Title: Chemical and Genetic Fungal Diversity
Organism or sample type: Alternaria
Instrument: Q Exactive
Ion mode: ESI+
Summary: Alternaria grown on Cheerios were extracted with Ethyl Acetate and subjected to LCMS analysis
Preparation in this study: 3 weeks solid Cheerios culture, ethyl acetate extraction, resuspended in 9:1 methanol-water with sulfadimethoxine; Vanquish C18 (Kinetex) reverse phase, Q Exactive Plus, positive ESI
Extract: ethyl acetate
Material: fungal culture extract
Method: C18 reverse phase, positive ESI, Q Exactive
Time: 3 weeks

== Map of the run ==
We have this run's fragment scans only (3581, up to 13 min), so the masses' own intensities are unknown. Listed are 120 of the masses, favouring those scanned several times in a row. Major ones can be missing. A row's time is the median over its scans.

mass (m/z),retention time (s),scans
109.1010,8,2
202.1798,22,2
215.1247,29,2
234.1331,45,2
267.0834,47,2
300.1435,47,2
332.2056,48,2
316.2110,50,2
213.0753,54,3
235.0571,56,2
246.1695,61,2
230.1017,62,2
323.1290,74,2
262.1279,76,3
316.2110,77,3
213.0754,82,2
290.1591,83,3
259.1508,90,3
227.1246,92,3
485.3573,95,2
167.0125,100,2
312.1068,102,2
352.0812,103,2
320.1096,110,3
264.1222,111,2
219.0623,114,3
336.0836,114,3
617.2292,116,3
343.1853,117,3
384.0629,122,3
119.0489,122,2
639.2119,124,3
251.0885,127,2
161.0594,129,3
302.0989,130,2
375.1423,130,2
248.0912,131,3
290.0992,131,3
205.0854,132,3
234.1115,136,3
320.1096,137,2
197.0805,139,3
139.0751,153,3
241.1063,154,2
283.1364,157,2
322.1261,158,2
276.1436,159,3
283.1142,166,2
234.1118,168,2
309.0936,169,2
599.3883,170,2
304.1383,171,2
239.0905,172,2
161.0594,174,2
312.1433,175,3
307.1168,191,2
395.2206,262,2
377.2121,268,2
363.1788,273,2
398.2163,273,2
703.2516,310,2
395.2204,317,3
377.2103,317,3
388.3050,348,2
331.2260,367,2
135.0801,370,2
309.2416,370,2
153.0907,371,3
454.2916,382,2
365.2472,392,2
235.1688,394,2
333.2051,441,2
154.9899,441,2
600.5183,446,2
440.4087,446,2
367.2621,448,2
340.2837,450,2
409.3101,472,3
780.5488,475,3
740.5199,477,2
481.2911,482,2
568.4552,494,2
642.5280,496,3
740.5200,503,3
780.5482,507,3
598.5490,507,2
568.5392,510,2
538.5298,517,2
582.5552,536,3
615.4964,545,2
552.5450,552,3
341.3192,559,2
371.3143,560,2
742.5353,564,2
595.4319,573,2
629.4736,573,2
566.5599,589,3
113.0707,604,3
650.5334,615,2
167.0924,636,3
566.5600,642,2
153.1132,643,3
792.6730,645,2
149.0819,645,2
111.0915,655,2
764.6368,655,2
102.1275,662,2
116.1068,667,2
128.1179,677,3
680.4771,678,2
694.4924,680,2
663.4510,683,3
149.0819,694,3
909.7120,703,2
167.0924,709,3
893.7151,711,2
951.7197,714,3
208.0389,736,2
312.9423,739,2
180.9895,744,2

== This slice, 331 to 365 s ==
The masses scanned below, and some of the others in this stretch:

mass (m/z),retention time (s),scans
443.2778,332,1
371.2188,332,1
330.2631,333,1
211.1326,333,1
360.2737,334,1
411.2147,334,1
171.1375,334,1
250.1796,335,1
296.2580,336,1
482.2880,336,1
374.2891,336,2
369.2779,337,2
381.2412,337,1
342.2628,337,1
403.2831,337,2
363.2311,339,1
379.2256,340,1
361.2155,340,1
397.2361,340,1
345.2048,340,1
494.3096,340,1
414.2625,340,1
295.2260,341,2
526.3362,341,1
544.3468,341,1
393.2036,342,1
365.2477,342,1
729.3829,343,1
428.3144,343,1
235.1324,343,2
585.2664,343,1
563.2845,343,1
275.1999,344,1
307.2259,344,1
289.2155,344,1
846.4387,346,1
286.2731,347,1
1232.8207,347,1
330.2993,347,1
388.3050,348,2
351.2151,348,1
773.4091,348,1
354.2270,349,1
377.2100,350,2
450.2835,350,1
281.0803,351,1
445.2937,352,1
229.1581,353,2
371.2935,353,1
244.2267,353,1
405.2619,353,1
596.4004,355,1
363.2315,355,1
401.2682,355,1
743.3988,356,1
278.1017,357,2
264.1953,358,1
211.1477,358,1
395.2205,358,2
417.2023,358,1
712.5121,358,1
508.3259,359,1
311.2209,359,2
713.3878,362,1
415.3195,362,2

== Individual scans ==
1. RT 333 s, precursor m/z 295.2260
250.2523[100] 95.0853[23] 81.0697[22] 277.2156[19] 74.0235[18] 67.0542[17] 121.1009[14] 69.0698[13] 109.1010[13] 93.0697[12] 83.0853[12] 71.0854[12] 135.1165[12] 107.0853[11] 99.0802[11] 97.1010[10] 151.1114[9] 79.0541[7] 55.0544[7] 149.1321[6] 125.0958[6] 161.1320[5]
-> Ion formula C18H31O3+; adduct and structure open.
Peak formulas, by exact mass: 55.0544 C4H7+; 67.0542 C5H7+; 69.0698 C5H9+; 71.0854 C5H11+; 79.0541 C6H7+; 81.0697 C6H9+; 83.0853 C6H11+; 93.0697 C7H9+; 95.0853 C7H11+; 97.1010 C7H13+ loss of C11H18O3; 99.0802 C6H11O+ loss of C12H20O2; 107.0853 C8H11+ loss of C10H20O3; 109.1010 C8H13+ loss of C10H18O3; 125.0958 C8H13O+ loss of C10H18O2; 135.1165 C10H15+ loss of C8H16O3; 149.1321 C11H17+ loss of C7H14O3; 151.1114 C10H15O+ loss of C8H16O2; 161.1320 C12H17+ loss of C6H14O3; 277.2156 C18H29O2+ loss of H2O

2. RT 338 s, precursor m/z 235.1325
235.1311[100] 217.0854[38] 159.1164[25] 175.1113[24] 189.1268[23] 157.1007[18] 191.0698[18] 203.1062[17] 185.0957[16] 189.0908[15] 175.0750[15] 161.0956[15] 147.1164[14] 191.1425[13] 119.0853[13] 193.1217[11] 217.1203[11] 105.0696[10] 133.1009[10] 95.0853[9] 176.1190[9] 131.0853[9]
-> Ion formula C14H19O3+; adduct and structure open.
Peak formulas, by exact mass: 95.0853 C7H11+ loss of C7H8O3; 105.0696 C8H9+ loss of C6H10O3; 119.0853 C9H11+ loss of C5H8O3; 131.0853 C10H11+ loss of C4H8O3; 133.1009 C10H13+ loss of C4H6O3; 147.1164 C11H15+ loss of C3H4O3; 157.1007 C12H13+ loss of C2H6O3; 159.1164 C12H15+ loss of C2H4O3; 161.0956 C11H13O+ loss of C3H6O2; 175.0750 C11H11O2+ loss of C3H8O; 175.1113 C12H15O+ loss of C2H4O2; 176.1190 C12H16O+•; 185.0957 C13H13O+; 189.0908 C12H13O2+ loss of C2H6O; 189.1268 C13H17O+ loss of CH2O2; 191.0698 C11H11O3+ loss of C3H8; 191.1425 C13H19O+ loss of CO2; 193.1217 C12H17O2+ loss of C2H2O; 203.1062 C13H15O2+ loss of CH4O; 235.1311 precursor

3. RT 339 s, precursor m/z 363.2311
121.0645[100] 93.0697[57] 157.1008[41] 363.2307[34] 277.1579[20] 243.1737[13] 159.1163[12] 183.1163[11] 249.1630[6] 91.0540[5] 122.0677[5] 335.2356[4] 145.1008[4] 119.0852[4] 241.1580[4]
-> Tentative composition C25H31O2+.
Peak formulas, by exact mass: 91.0540 C7H7+; 93.0697 C7H9+; 119.0852 C9H11+; 121.0645 C8H9O+; 145.1008 C11H13+; 157.1008 C12H13+; 159.1163 C12H15+; 183.1163 C14H15+ loss of C11H16O2; 241.1580 C17H21O+ loss of C8H10O; 243.1737 C17H23O+ loss of C8H8O; 249.1630 C19H21+ loss of C6H10O2; 277.1579 C20H21O+ loss of C5H10O; 335.2356 C24H31O+ loss of CO; 363.2307 precursor

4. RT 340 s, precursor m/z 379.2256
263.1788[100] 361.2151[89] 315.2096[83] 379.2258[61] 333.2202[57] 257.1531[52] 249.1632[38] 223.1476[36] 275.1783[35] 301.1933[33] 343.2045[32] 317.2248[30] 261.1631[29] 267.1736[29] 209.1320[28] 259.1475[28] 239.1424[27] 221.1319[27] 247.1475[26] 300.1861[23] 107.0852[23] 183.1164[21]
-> Ion formula C25H31O3+; adduct and structure open.
Peak formulas, by exact mass: 107.0852 C8H11+; 183.1164 C14H15+ loss of C11H16O3; 209.1320 C16H17+ loss of C9H14O3; 221.1319 C17H17+ loss of C8H14O3; 223.1476 C17H19+ loss of C8H12O3; 239.1424 C17H19O+ loss of C8H12O2; 247.1475 C19H19+ loss of C6H12O3; 249.1632 C19H21+ loss of C6H10O3; 257.1531 C17H21O2+ loss of C8H10O; 259.1475 C20H19+ loss of C5H12O3; 261.1631 C20H21+ loss of C5H10O3; 263.1788 C20H23+ loss of C5H8O3; 267.1736 C19H23O+ loss of C6H8O2; 275.1783 C21H23+ loss of C4H8O3; 300.1861 C23H24+•; 315.2096 C24H27+ loss of CH2O2 + H2O; 317.2248 C24H29+ loss of CH2O3; 333.2202 C24H29O+ loss of CH2O2; 343.2045 C25H27O+ loss of 2 H2O; 361.2151 C25H29O2+ loss of H2O; 379.2258 precursor

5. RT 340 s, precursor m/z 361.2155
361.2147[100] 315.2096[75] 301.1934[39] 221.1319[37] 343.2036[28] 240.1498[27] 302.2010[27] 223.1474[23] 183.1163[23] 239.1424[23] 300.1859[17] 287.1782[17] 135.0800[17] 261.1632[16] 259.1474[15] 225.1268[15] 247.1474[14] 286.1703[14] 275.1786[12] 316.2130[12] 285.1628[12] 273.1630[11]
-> Tentative composition C25H29O2+.
Peak formulas, by exact mass: 135.0800 C9H11O+; 183.1163 C14H15+ loss of C11H14O2; 221.1319 C17H17+ loss of C8H12O2; 223.1474 C17H19+ loss of C8H10O2; 225.1268 C16H17O+ loss of C9H12O; 239.1424 C17H19O+ loss of C8H10O; 240.1498 C17H20O+•; 247.1474 C19H19+ loss of C6H10O2; 259.1474 C20H19+ loss of C5H10O2; 261.1632 C20H21+ loss of C5H8O2; 273.1630 C21H21+ loss of C4H8O2; 275.1786 C21H23+ loss of C4H6O2; 285.1628 C22H21+ loss of C3H8O2; 286.1703 C22H22+•; 287.1782 C22H23+ loss of C3H6O2; 300.1859 C23H24+•; 301.1934 C23H25+ loss of C2H4O2; 315.2096 C24H27+ loss of CH2O2; 361.2147 precursor

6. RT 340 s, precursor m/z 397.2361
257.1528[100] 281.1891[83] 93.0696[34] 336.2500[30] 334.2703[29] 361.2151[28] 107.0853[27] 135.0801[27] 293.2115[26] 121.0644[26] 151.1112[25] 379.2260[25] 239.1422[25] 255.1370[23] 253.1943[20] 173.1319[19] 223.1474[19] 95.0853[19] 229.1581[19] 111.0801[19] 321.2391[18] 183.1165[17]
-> Ion formula C25H33O4+; adduct and structure open.
Peak formulas, by exact mass: 93.0696 C7H9+; 95.0853 C7H11+; 107.0853 C8H11+; 111.0801 C7H11O+; 121.0644 C8H9O+; 135.0801 C9H11O+; 151.1112 C10H15O+; 173.1319 C13H17+; 183.1165 C14H15+; 223.1474 C17H19+ loss of C8H14O4; 229.1581 C16H21O+ loss of C9H12O3; 239.1422 C17H19O+ loss of C8H14O3; 253.1943 C19H25+ loss of C6H8O4; 255.1370 C17H19O2+ loss of C8H14O2; 257.1528 C17H21O2+ loss of C8H12O2; 281.1891 C20H25O+ loss of C5H8O3; 361.2151 C25H29O2+ loss of 2 H2O; 379.2260 C25H31O3+ loss of H2O

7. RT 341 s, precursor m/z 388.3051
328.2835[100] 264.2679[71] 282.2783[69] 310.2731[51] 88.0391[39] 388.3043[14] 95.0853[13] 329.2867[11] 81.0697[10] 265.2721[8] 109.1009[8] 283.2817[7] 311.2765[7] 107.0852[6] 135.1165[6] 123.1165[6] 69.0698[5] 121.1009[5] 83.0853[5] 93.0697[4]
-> Ion C21H42NO5+, likely [M+H]+ of C21H41NO5; structure open.
Peak formulas, by exact mass: 69.0698 C5H9+; 81.0697 C6H9+; 83.0853 C6H11+; 88.0391 C3H6NO2+; 93.0697 C7H9+; 95.0853 C7H11+; 107.0852 C8H11+; 109.1009 C8H13+; 123.1165 C9H15+; 135.1165 C10H15+; 264.2679 C18H34N+ loss of C3H8O5; 282.2783 C18H36NO+ loss of C3H6O4; 310.2731 C19H36NO2+ loss of C2H6O3; 328.2835 C19H38NO3+ loss of C2H4O2; 388.3043 precursor

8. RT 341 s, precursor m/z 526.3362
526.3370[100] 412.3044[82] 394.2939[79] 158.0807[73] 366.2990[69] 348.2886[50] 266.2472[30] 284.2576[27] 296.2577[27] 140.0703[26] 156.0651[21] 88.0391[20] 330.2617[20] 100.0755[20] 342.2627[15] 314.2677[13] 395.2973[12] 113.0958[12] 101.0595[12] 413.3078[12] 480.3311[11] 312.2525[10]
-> Tentative composition C28H48NO8+.
Peak formulas, by exact mass: 88.0391 C3H6NO2+; 100.0755 C5H10NO+; 101.0595 C5H9O2+; 113.0958 C7H13O+; 140.0703 C7H10NO2+; 156.0651 C7H10NO3+; 158.0807 C7H12NO3+; 266.2472 C17H32NO+; 284.2576 C17H34NO2+; 296.2577 C18H34NO2+; 312.2525 C18H34NO3+; 314.2677 C18H36NO3+; 342.2627 C19H36NO4+ loss of C9H12O4; 348.2886 C22H38NO2+ loss of C6H10O6; 366.2990 C22H40NO3+ loss of C6H8O5; 394.2939 C23H40NO4+ loss of C5H8O4; 412.3044 C23H42NO5+ loss of C5H6O3; 480.3311 C27H46NO6+ loss of CH2O2; 526.3370 precursor

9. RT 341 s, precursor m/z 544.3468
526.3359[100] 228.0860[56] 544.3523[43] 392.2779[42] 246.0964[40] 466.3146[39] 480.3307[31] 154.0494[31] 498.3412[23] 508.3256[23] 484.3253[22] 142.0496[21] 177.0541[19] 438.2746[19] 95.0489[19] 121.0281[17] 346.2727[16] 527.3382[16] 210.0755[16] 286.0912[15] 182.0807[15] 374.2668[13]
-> Ion C28H50NO9+, likely [M+H]+ of C28H49NO9; structure open.
Peak formulas, by exact mass: 95.0489 C6H7O+; 121.0281 C7H5O2+; 142.0496 C6H8NO3+; 154.0494 C7H8NO3+; 177.0541 C10H9O3+; 182.0807 C9H12NO3+; 210.0755 C10H12NO4+; 228.0860 C10H14NO5+; 246.0964 C10H16NO6+; 286.0912 C12H16NO7+; 346.2727 C22H36NO2+ loss of C6H14O7; 392.2779 C23H38NO4+ loss of C5H12O5; 466.3146 C26H44NO6+ loss of C2H6O3; 480.3307 C27H46NO6+ loss of CH2O2 + H2O; 484.3253 C26H46NO7+ loss of C2H4O2; 498.3412 C27H48NO7+ loss of CH2O2; 508.3256 C28H46NO7+ loss of 2 H2O; 526.3359 C28H48NO8+ loss of H2O; 544.3523 precursor

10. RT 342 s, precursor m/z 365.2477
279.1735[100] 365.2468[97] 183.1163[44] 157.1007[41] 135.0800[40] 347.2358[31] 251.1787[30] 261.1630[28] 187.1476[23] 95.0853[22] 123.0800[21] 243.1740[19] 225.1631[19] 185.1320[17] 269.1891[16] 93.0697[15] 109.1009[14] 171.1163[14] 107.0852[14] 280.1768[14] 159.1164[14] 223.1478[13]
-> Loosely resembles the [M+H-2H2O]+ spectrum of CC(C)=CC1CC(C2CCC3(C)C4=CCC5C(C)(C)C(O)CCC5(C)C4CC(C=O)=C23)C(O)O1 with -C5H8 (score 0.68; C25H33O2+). Tentative formulas, best first: C25H33O2+ 0.85. Under C25H33O2+: assigned product ions: 347.2358 C25H31O+, 279.1735 C20H23O+, 269.1891 C19H25O+, 261.1630 C20H21+, 251.1787 C19H23+, 243.1740 C17H23O+, 225.1631 C17H21+, 223.1478 C17H19+, 187.1476 C14H19+, 185.1320 C14H17+, 183.1163 C14H15+, 171.1163 C13H15+, 159.1164 C12H15+, 157.1007 C12H13+, 135.0800 C9H11O+, 123.0800 C8H11O+, 109.1009 C8H13+, 107.0852 C8H11+, 95.0853 C7H11+, 93.0697 C7H9+.

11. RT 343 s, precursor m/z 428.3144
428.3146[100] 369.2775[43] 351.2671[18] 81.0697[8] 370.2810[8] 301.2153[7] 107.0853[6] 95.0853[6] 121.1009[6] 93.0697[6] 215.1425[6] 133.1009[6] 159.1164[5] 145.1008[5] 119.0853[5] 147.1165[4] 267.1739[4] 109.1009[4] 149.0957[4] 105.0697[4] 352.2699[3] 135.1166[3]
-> Ion formula C27H42NO3+; adduct and structure open.
Peak formulas, by exact mass: 81.0697 C6H9+; 93.0697 C7H9+; 95.0853 C7H11+; 105.0697 C8H9+; 107.0853 C8H11+; 109.1009 C8H13+; 119.0853 C9H11+; 133.1009 C10H13+; 135.1166 C10H15+; 145.1008 C11H13+; 147.1165 C11H15+; 149.0957 C10H13O+; 159.1164 C12H15+; 215.1425 C15H19O+; 267.1739 C19H23O+ loss of C8H19NO2; 301.2153 C20H29O2+ loss of C7H13NO; 351.2671 C25H35O+ loss of C2H7NO2; 369.2775 C25H37O2+ loss of C2H5NO; 428.3146 precursor

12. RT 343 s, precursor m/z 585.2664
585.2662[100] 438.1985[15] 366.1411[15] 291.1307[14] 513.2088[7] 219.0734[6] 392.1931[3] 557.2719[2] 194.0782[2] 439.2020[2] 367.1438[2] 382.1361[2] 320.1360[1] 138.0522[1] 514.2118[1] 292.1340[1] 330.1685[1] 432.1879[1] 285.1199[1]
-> Ion C31H38N4NaO6+, likely [M+Na]+ of C31H38N4O6; structure open.
Peak formulas, by exact mass: 138.0522 C5H9NNaO2+; 194.0782 C8H13NNaO3+; 219.0734 C9H12N2NaO3+; 285.1199 C14H18N2NaO3+; 291.1307 C13H20N2NaO4+; 320.1360 C17H19N3NaO2+; 330.1685 C19H24NO4+; 366.1411 C18H21N3NaO4+; 382.1361 C18H21N3NaO5+; 392.1931 C21H27N3NaO3+ loss of C10H11NO3; 432.1879 C23H27N3NaO4+ loss of C8H11NO2; 438.1985 C22H29N3NaO5+ loss of C9H9NO; 513.2088 C27H30N4NaO5+ loss of C4H8O; 557.2719 C30H38N4NaO5+ loss of CO; 585.2662 precursor

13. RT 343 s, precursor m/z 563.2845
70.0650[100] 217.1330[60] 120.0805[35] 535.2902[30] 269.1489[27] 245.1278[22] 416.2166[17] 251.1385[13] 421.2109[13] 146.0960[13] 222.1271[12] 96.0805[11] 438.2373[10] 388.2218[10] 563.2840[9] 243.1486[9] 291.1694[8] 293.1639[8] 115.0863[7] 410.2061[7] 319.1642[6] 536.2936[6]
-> Comes out with scan 12, and the two masses fit one molecule, C31H38N4O6, as [M+Na]+ there and [M+H]+ here. So this ion is probably C31H39N4O6+.
Ranked candidates for C31H38N4O6 [M+H]+: CC1NC(=O)C(C(C)C)OC(=O)C(Cc2ccccc2)NC(=O)C(Cc2ccccc2)NC(=O)C2CCCN2C1=O (in silico), p=21%; COC(=O)CCCCC1NC(=O)C2CCCN2C(=O)C(Cc2ccccc2)NC(=O)C(Cc2ccccc2)NC1=O, p=3%; other, p=76%
Peak formulas, by exact mass: 70.0650 C4H8N+; 96.0805 C6H10N+; 115.0863 C5H11N2O+; 120.0805 C8H10N+; 146.0960 C10H12N+; 217.1330 C13H17N2O+; 222.1271 C16H16N+; 243.1486 C15H19N2O+; 245.1278 C14H17N2O2+; 251.1385 C13H19N2O3+; 269.1489 C13H21N2O4+; 291.1694 C16H23N2O3+; 293.1639 C19H21N2O+; 319.1642 C17H23N2O4+; 388.2218 C21H30N3O4+ loss of C10H9NO2; 410.2061 C23H28N3O4+ loss of C8H11NO2; 416.2166 C22H30N3O5+ loss of C9H9NO; 421.2109 C25H29N2O4+ loss of C6H10N2O2; 438.2373 C25H32N3O4+ loss of C6H7NO2; 535.2902 C30H39N4O5+ loss of CO; 563.2840 precursor

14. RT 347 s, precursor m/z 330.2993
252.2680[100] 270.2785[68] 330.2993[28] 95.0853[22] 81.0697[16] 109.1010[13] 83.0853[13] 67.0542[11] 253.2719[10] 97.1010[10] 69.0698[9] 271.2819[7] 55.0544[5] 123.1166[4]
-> Ion C19H40NO3+, likely [M+H]+ of C19H39NO3; structure open.
Peak formulas, by exact mass: 55.0544 C4H7+; 67.0542 C5H7+; 69.0698 C5H9+; 81.0697 C6H9+; 83.0853 C6H11+; 95.0853 C7H11+; 97.1010 C7H13+; 109.1010 C8H13+; 123.1166 C9H15+; 252.2680 C17H34N+ loss of C2H6O3; 270.2785 C17H36NO+ loss of C2H4O2; 330.2993 precursor

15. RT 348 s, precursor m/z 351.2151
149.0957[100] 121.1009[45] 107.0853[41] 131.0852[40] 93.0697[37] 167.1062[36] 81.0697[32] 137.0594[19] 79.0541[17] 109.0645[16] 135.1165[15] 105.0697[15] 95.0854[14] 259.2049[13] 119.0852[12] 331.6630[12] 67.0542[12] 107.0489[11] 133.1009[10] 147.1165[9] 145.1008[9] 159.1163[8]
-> Ion formula C20H31O5+; adduct and structure open.
Peak formulas, by exact mass: 67.0542 C5H7+; 79.0541 C6H7+; 81.0697 C6H9+; 93.0697 C7H9+; 95.0854 C7H11+; 105.0697 C8H9+; 107.0489 C7H7O+; 107.0853 C8H11+; 109.0645 C7H9O+; 119.0852 C9H11+; 131.0852 C10H11+; 133.1009 C10H13+; 135.1165 C10H15+; 137.0594 C8H9O2+; 145.1008 C11H13+; 147.1165 C11H15+; 149.0957 C10H13O+; 159.1163 C12H15+ loss of C8H16O5; 167.1062 C10H15O2+ loss of C10H16O3; 259.2049 C18H27O+ loss of C2H4O4

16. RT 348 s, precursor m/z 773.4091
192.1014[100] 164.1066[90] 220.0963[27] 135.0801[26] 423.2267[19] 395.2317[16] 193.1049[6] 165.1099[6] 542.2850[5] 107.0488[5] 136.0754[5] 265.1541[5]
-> Low-mass fragments fit 164.1066 C10H14NO+, 135.0801 C9H11O+.

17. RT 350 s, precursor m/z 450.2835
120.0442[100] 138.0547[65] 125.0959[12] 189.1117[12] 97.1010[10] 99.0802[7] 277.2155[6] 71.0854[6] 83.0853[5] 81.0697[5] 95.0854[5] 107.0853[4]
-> Ion C25H40NO6+, likely [M+H]+ of C25H39NO6; structure open.
Peak formulas, by exact mass: 71.0854 C5H11+; 81.0697 C6H9+; 83.0853 C6H11+; 95.0854 C7H11+; 97.1010 C7H13+; 99.0802 C6H11O+; 107.0853 C8H11+; 120.0442 C7H6NO+; 125.0959 C8H13O+; 138.0547 C7H8NO2+; 189.1117 C9H17O4+; 277.2155 C18H29O2+ loss of C7H11NO4

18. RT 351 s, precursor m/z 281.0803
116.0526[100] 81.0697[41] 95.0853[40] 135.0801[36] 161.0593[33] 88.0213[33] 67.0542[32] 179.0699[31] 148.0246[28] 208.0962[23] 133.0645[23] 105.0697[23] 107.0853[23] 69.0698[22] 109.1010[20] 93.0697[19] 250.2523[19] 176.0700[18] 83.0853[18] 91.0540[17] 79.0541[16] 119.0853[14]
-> Ion C10H21N2OS3+, likely [M+H]+ of C10H20N2OS3; structure open. A better scan would help confirm this.
Ranked candidates for C10H20N2OS3 [M+H]+: S-(diethylcarbamothioylsulfanyl) N,N-diethylcarbamothioate, CCN(CC)C(=O)SSC(=S)N(CC)CC, p=38%; other, p=62%
Peak formulas, by exact mass: 67.0542 C5H7+; 69.0698 C5H9+; 79.0541 C6H7+; 81.0697 C6H9+; 83.0853 C6H11+ loss of C4H10N2OS3; 88.0213 C3H6NS+ loss of C7H15NOS2; 91.0540 C7H7+; 93.0697 C7H9+; 95.0853 C7H11+ loss of C3H10N2OS3; 105.0697 C8H9+; 107.0853 C8H11+; 109.1010 C8H13+ loss of C2H8N2OS3; 116.0526 C5H10NS+ loss of C5H11NOS2; 119.0853 C9H11+; 133.0645 C9H9O+; 135.0801 C9H11O+; 148.0246 C5H10NS2+ loss of C5H11NOS

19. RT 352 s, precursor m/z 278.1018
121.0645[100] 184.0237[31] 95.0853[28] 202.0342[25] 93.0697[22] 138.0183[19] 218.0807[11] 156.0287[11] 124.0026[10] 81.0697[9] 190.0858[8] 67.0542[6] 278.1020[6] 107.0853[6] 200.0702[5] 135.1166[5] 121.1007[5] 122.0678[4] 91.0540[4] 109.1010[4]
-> [M+H]+ of C14H15NO5, probably MCA17-1, CC=CC=CC=CC(O)=C1C(=O)NC(CC(=O)O)C1=O.
Ranked candidates for C14H15NO5 [M+H]+: MCA17-1, CC=CC=CC=CC(O)=C1C(=O)NC(CC(=O)O)C1=O, p=74%; other, p=26%
Peak formulas, by exact mass: 67.0542 C5H7+ from *C=CC=CC; 81.0697 C6H9+ loss of C8H7NO5; 91.0540 C7H7+ loss of C7H9NO5; 93.0697 C7H9+ from *C=CC=CC=CC; 95.0853 C7H11+ from *C=CC=CC=CC; 107.0853 C8H11+ loss of C6H5NO5; 109.1010 C8H13+ loss of C6H3NO5; 121.0645 C8H9O+ loss of C6H7NO4; 138.0183 C6H4NO3+ loss of C8H12O2; 156.0287 C6H6NO4+ loss of C8H10O; 184.0237 C7H6NO5+ from *C(O)=C1C(=O)NC(CC(=O)O)C1=O; 190.0858 C11H12NO2+ loss of C3H4O3; 200.0702 C12H10NO2+ loss of C2H6O3; 218.0807 C12H12NO3+ from *C1NC(=O)C(=C(O)C=CC=CC=CC)C1=O; 278.1020 precursor

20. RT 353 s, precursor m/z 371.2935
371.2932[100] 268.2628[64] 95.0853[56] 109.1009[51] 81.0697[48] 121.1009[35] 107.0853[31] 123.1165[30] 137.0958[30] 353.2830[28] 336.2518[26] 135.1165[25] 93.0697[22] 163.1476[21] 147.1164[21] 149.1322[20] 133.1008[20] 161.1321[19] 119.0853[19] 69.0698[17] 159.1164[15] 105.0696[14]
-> Ion formula C25H39O2+; adduct and structure open.
Peak formulas, by exact mass: 69.0698 C5H9+; 81.0697 C6H9+; 93.0697 C7H9+; 95.0853 C7H11+; 105.0696 C8H9+; 107.0853 C8H11+; 109.1009 C8H13+; 119.0853 C9H11+; 123.1165 C9H15+; 133.1008 C10H13+; 135.1165 C10H15+; 137.0958 C9H13O+; 147.1164 C11H15+; 149.1322 C11H17+; 159.1164 C12H15+; 161.1321 C12H17+; 163.1476 C12H19+; 353.2830 C25H37O+ loss of H2O; 371.2932 precursor

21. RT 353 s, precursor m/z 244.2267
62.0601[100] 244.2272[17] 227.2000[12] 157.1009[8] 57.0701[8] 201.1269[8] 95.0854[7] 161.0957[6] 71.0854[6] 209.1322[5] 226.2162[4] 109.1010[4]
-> Fragments are those of a N-acylethanolamine. Mass fits NAE 12:0, C14H29NO2, as [M+H]+.
Peak formulas, by exact mass: 57.0701 C4H9+ loss of C10H21NO2; 62.0601 C2H8NO+ loss of C12H22O; 71.0854 C5H11+ loss of C9H19NO2; 95.0854 C7H11+; 109.1010 C8H13+; 226.2162 C14H28NO+ loss of H2O; 227.2000 C14H27O2+ loss of NH3; 244.2272 precursor

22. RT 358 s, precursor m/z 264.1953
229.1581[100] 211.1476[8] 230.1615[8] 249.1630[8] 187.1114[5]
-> Ion C16H26NO2+, likely [M+NH4]+ of C16H22O2; structure open.
Peak formulas, by exact mass: 187.1114 C13H15O+; 211.1476 C16H19+ loss of 2 H2O + NH3; 229.1581 C16H21O+ loss of H2O + NH3

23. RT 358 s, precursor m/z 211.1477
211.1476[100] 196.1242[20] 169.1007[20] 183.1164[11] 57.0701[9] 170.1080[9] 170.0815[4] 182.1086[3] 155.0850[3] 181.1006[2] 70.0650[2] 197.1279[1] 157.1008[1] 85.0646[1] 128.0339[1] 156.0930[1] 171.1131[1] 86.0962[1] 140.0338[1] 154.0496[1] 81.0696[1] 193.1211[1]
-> Ion formula C16H19+; adduct and structure open.
Peak formulas, by exact mass: 57.0701 C4H9+ loss of C12H10; 81.0696 C6H9+ loss of C10H10; 155.0850 C12H11+ loss of C4H8; 157.1008 C12H13+ loss of C4H6; 169.1007 C13H13+ loss of C3H6; 170.1080 C13H14+•; 181.1006 C14H13+ loss of C2H6; 182.1086 C14H14+•; 183.1164 C14H15+ loss of C2H4; 196.1242 C15H16+•; 211.1476 precursor

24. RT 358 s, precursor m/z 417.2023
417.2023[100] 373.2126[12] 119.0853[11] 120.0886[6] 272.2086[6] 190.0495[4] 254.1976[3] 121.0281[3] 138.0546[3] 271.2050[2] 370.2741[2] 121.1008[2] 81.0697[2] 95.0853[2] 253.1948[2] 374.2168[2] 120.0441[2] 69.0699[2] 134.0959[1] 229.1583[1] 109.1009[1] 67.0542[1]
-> Tentative formulas, best first: C22H29N2O6+ 0.15. Neutral losses: CO2 to 373.2126. Low-mass fragments fit 138.0546 C7H8NO2+, 134.0959 C9H12N+, 119.0853 C9H11+, 109.1009 C8H13+, 95.0853 C7H11+, 81.0697 C6H9+, 69.0699 C5H9+, 67.0542 C5H7+.

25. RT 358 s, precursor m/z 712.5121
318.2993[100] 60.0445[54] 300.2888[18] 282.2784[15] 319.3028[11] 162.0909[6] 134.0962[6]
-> Tentative formulas, best first: C43H70NO7+ 0.63. If right, neutral C43H69NO7, [M+H]+. Under C43H70NO7+: assigned ions: 318.2993 C18H40NO3+, 300.2888 C18H38NO2+, 282.2784 C18H36NO+, 162.0909 C10H12NO+, 134.0962 C9H12N+, 60.0445 C2H6NO+.

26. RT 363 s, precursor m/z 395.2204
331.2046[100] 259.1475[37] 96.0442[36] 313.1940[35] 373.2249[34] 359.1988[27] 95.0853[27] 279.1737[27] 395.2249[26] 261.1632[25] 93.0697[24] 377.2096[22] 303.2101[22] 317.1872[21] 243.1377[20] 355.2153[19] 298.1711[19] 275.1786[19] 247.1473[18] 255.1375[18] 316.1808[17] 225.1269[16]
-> Ion C25H31O4+, likely [M+H]+ of C25H30O4; structure open.
Ranked candidates for C25H30O4 [M+H]+: Curvulaide A, CC(=O)Cc1c(C)cc2c(c1C=C(C)C=C(C)C=CC(=O)O)C(C)C(=O)C(C)C2, p=12%; other, p=88%
Peak formulas, by exact mass: 93.0697 C7H9+; 95.0853 C7H11+; 225.1269 C16H17O+ loss of C9H14O3; 243.1377 C16H19O2+ loss of C9H12O2; 247.1473 C19H19+ loss of C6H12O4; 255.1375 C17H19O2+ loss of C8H12O2; 259.1475 C20H19+ loss of C5H12O4; 261.1632 C20H21+ loss of C5H10O4; 275.1786 C21H23+ loss of C4H8O4; 279.1737 C20H23O+ loss of C5H8O3; 298.1711 C23H22+•; 303.2101 C23H27+ loss of C2H4O4; 313.1940 C24H25+; 316.1808 C23H24O+•; 331.2046 C24H27O+ loss of CH2O2 + H2O; 359.1988 C25H27O2+ loss of 2 H2O; 377.2096 C25H29O3+ loss of H2O; 395.2249 precursor

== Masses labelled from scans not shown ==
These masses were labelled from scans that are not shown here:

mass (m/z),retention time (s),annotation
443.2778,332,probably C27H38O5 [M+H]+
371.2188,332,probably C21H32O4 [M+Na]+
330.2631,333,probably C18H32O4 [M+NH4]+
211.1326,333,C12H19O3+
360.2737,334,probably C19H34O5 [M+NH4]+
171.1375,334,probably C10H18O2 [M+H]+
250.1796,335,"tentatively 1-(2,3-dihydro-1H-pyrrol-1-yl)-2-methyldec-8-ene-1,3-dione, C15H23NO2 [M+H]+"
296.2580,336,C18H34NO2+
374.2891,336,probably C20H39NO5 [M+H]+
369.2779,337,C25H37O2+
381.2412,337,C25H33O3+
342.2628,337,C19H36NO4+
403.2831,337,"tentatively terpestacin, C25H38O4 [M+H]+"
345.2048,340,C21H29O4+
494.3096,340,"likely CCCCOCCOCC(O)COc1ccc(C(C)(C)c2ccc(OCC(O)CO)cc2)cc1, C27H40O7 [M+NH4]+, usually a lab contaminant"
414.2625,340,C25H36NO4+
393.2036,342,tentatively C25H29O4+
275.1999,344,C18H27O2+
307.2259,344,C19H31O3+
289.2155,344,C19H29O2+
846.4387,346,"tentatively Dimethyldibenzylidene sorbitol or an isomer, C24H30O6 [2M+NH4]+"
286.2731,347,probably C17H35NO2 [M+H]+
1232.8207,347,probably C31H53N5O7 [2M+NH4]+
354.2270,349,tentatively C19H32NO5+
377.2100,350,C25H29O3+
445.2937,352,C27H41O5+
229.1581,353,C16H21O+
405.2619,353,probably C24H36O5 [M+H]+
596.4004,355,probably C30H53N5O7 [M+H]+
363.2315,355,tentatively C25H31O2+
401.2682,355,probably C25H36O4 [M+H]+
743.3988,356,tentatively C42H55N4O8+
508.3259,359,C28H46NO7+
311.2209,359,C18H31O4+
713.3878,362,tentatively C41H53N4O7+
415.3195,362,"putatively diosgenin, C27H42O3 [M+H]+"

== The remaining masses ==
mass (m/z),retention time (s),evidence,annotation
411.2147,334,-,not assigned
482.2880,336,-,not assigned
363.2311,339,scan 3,tentatively C25H31O2+
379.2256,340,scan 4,C25H31O3+
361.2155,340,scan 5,tentatively C25H29O2+
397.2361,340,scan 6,C25H33O4+
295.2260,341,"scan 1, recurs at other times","C18H31O3+ (perhaps background, or a peak's tail)"
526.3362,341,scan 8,tentatively C28H48NO8+
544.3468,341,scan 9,probably C28H49NO9 [M+H]+
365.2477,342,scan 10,not assigned
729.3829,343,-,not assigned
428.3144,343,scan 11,C27H42NO3+
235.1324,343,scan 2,C14H19O3+
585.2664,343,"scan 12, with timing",probably [M+Na]+ of the molecule that gives 563.2845 (C31H38N4O6)
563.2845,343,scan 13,probably C31H38N4O6 [M+H]+
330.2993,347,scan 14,probably C19H39NO3 [M+H]+
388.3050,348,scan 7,probably C21H41NO5 [M+H]+
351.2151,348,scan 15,C20H31O5+
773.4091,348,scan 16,not assigned
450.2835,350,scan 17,probably C25H39NO6 [M+H]+
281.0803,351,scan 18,probably C10H20N2OS3 [M+H]+
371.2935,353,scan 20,C25H39O2+
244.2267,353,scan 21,"NAE 12:0, C14H29NO2 [M+H]+"
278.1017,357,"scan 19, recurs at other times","likely MCA17-1, C14H15NO5 [M+H]+ (perhaps background, or a peak's tail)"
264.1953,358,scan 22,probably C16H22O2 [M+NH4]+
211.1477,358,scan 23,C16H19+
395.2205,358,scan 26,probably C25H30O4 [M+H]+
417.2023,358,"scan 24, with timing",probably [M+Na]+ of the molecule that gives 395.2205 (C25H30O4)
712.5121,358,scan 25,not assigned

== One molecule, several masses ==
- At 343 s, 2 masses probably come from one molecule, C31H38N4O6: 563.2845 [M+H]+ and 585.2664 [M+Na]+.
- At 358 s, 2 masses probably come from one molecule, C25H30O4: 395.2205 [M+H]+ and 417.2023 [M+Na]+.